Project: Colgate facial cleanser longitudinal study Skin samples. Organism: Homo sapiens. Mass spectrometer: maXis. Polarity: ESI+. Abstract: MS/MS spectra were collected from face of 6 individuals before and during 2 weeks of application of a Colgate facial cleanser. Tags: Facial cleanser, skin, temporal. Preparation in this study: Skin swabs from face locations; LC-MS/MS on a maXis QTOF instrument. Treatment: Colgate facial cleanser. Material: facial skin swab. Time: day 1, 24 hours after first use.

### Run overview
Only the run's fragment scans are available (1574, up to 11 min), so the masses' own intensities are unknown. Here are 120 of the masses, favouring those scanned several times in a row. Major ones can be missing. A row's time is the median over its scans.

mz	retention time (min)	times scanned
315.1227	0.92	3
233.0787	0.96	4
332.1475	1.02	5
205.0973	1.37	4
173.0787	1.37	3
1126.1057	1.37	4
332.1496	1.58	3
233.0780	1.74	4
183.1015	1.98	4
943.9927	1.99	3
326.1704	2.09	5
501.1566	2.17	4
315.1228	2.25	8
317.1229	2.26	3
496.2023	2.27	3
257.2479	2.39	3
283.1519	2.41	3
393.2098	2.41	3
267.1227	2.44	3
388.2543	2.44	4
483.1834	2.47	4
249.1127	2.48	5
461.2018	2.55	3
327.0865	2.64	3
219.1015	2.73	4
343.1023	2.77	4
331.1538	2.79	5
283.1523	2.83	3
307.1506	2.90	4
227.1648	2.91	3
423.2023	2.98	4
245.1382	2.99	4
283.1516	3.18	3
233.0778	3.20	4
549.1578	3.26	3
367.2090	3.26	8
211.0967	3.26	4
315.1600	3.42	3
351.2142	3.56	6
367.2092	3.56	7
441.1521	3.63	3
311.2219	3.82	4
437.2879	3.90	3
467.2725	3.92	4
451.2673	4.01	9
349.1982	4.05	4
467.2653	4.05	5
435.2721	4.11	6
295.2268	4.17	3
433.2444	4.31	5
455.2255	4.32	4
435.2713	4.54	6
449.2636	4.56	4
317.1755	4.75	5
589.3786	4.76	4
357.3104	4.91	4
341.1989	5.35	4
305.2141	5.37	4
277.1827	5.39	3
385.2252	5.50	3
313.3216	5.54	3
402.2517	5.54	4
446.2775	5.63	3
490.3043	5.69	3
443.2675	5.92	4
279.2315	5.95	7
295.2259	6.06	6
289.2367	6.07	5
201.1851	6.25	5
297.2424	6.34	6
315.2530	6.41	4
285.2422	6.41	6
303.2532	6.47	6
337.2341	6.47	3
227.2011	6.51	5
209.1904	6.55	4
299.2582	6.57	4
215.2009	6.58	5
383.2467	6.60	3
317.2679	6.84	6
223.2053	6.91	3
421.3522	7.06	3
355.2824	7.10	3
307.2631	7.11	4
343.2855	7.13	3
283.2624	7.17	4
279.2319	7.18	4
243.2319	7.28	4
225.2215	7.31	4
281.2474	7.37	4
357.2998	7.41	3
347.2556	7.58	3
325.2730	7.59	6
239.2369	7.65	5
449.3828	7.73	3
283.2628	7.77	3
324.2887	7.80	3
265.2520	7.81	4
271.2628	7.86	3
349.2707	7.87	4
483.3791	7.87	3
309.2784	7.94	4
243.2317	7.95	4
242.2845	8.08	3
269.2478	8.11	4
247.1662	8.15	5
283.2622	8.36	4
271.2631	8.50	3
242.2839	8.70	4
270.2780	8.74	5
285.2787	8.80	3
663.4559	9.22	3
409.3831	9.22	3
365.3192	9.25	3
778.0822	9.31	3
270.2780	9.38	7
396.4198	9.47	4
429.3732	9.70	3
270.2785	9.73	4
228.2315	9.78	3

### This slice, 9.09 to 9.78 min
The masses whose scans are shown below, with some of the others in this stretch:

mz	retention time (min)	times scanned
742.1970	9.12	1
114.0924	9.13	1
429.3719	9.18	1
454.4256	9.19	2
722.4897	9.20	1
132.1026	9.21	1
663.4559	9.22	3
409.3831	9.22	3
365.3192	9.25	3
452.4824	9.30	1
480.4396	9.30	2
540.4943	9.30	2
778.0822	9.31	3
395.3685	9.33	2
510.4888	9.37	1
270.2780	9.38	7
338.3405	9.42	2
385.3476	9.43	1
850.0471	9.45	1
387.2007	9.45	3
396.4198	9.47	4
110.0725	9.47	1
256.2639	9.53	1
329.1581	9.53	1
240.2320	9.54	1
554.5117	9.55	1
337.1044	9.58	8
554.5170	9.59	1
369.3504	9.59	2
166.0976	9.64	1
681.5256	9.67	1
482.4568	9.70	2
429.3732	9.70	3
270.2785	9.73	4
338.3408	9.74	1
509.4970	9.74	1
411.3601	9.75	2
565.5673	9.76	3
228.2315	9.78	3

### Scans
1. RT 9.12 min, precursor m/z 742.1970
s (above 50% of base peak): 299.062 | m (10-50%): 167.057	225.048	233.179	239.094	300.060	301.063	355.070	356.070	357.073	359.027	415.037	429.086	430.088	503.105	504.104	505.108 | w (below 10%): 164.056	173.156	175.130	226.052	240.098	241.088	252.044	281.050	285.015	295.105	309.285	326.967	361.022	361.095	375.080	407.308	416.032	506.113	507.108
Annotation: Likely siloxane background ion.

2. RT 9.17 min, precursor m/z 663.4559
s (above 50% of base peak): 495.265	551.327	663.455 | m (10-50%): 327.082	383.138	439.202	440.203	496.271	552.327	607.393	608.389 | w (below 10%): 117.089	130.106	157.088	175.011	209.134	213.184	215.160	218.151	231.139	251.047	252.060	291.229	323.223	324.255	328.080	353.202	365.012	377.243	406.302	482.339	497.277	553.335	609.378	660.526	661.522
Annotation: Tentative: Tris(2,4-di-tert-butylphenyl)phosphate (C42H63O4P, [M+H]+), CC(C)(C)c1ccc(OP(=O)(Oc2ccc(C(C)(C)C)cc2C(C)(C)C)Oc2ccc(C(C)(C)C)cc2C(C)(C)C)c(C(C)(C)C)c1, or a close isomer.
Peak formulas, by exact mass: 663.455 C42H64O4P+ precursor; 607.393 C38H56O4P+ (loss of C4H8); 551.327 C34H48O4P+; 495.265 C30H40O4P+; 439.202 C26H32O4P+; 383.138 C22H24O4P+

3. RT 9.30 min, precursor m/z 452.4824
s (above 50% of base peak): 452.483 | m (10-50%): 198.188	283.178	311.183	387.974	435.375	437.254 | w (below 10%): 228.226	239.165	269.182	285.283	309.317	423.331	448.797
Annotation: Tentative composition C30H62NO+. A better scan would help confirm this.

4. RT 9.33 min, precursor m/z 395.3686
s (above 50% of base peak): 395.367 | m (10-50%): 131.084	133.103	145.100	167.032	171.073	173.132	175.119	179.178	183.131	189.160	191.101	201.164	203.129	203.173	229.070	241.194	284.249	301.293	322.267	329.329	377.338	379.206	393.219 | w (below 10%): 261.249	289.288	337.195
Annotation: Tentative composition C29H47+. A better scan would help confirm this. Much of the strong signal is not assigned to this ion.

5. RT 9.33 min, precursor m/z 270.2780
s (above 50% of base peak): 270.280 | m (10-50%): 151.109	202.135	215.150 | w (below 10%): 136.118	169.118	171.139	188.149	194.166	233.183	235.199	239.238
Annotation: Tentative composition C17H36NO+. A better scan would help confirm this.

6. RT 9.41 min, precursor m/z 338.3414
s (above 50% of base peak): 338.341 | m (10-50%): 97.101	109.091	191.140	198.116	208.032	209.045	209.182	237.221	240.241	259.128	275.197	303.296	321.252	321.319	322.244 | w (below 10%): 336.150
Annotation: Composition C22H44NO+; not identified further. A better scan would help confirm this.

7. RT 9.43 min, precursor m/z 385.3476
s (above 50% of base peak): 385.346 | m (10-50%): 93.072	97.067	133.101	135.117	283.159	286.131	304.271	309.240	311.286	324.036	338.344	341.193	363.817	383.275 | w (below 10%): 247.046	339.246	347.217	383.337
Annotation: Composition C27H45O+; not identified further. A better scan would help confirm this. Much of the strong signal is not assigned to this ion.

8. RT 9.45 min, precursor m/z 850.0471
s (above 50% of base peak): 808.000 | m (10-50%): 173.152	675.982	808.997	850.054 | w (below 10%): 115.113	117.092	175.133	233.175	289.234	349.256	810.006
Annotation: Losses from the precursor: C3H6 to 808.000. Small ions: 117.092 C6H13O2+, 115.113 C7H15O+.

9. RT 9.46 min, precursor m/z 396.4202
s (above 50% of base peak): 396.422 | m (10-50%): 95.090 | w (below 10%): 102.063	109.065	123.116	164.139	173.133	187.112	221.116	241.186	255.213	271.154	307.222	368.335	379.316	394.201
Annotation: Tentative composition C26H54NO+. A better scan would help confirm this.

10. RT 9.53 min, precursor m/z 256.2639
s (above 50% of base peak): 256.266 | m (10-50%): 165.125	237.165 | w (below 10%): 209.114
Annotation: Tentative composition C16H34NO+.

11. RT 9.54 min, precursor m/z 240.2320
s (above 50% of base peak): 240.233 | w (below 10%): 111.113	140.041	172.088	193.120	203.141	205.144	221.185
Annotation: Tentative composition C15H30NO+. A better scan would help confirm this.

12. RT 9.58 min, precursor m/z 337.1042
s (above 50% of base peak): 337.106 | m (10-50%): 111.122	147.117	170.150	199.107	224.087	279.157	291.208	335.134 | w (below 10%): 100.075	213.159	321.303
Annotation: Tentative composition C18H18NaO5+. A better scan would help confirm this.

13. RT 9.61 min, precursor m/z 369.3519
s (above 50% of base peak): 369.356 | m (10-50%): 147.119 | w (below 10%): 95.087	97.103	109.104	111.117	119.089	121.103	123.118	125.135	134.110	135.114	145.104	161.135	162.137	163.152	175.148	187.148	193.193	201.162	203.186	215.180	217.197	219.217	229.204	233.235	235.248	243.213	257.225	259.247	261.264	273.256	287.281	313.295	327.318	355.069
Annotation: Small ions: 123.118 C9H15+, 111.117 C8H15+.

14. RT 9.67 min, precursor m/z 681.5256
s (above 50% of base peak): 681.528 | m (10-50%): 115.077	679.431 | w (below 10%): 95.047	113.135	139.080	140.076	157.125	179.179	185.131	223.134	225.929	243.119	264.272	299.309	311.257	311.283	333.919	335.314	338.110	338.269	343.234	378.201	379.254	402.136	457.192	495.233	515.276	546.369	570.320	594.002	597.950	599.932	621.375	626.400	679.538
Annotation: Tentative composition C38H74NaO8+. This ion alone may not settle the call.

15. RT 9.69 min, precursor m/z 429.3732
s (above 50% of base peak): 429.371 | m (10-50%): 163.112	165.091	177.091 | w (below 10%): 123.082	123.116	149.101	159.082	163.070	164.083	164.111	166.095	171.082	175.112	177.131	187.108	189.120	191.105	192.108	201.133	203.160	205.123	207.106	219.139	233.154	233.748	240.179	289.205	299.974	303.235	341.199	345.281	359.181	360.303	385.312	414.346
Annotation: Composition C29H49O2+; not identified further.
Peak formulas, by exact mass: 429.371 C29H49O2+ precursor; 385.312 C26H41O2+ (loss of C3H8); 345.281 C23H37O2+ (loss of C6H12); 233.154 C15H21O2+; 219.139 C14H19O2+; 205.123 C13H17O2+; 177.091 C11H13O2+; 175.112 C12H15O+; 165.091 C10H13O2+; 163.112 C11H15O+; 123.116 C9H15+

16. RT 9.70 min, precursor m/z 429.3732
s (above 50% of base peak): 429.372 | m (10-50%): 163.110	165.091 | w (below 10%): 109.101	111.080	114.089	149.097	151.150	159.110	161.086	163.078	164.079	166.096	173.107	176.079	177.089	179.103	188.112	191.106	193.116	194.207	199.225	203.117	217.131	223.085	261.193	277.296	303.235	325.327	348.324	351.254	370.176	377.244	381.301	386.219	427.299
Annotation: Composition C29H49O2+; not identified further.
Peak formulas, by exact mass: 429.372 C29H49O2+ precursor; 191.106 C12H15O2+; 165.091 C10H13O2+; 149.097 C10H13O+; 111.080 C7H11O+; 109.101 C8H13+

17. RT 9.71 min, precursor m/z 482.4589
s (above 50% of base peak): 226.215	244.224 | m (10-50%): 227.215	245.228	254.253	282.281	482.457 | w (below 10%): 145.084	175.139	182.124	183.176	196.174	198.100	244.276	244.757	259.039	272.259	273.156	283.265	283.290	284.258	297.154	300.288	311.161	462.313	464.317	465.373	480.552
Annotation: Composition C30H60NO3+; not identified further. A better scan would help confirm this.

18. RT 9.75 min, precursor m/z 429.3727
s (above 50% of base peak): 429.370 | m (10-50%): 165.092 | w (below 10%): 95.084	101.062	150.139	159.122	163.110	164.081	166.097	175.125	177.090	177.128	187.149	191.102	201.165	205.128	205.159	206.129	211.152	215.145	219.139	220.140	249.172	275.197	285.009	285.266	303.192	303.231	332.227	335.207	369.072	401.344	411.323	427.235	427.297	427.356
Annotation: Composition C29H49O2+; not identified further.

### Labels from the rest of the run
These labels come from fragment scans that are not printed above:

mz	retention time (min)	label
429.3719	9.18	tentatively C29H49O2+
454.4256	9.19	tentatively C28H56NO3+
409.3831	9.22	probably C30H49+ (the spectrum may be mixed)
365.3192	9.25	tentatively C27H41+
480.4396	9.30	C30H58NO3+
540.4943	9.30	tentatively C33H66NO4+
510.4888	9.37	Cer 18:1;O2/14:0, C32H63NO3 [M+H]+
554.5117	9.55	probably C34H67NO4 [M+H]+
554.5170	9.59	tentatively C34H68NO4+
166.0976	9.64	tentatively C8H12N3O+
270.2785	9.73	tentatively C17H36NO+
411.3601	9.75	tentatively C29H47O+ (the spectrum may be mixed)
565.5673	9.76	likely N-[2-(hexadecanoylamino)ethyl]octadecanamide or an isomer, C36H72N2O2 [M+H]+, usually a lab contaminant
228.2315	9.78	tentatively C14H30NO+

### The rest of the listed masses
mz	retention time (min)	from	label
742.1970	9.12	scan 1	probably a siloxane background ion
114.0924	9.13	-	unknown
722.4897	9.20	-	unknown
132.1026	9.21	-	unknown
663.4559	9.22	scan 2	tentatively Tris(2,4-di-tert-butylphenyl)phosphate or an isomer, C42H63O4P [M+H]+, usually a lab contaminant
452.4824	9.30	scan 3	tentatively C30H62NO+
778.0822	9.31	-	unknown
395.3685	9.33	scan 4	tentatively C29H47+ (the spectrum may be mixed)
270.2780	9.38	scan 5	tentatively C17H36NO+
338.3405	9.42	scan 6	probably C22H44NO+
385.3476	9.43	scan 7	probably C27H45O+ (the spectrum may be mixed)
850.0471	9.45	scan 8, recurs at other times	unknown (perhaps background, or a peak's tail)
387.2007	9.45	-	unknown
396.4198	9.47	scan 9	tentatively C26H54NO+
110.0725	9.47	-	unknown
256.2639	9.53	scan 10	tentatively C16H34NO+
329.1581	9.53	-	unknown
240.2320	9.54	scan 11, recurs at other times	tentatively C15H30NO+ (perhaps background, or a peak's tail)
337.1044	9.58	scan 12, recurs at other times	tentatively C18H18NaO5+ (perhaps background, or a peak's tail)
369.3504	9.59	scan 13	unknown
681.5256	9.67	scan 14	tentatively C38H74NaO8+
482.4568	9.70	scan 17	probably C30H60NO3+
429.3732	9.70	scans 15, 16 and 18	C29H49O2+
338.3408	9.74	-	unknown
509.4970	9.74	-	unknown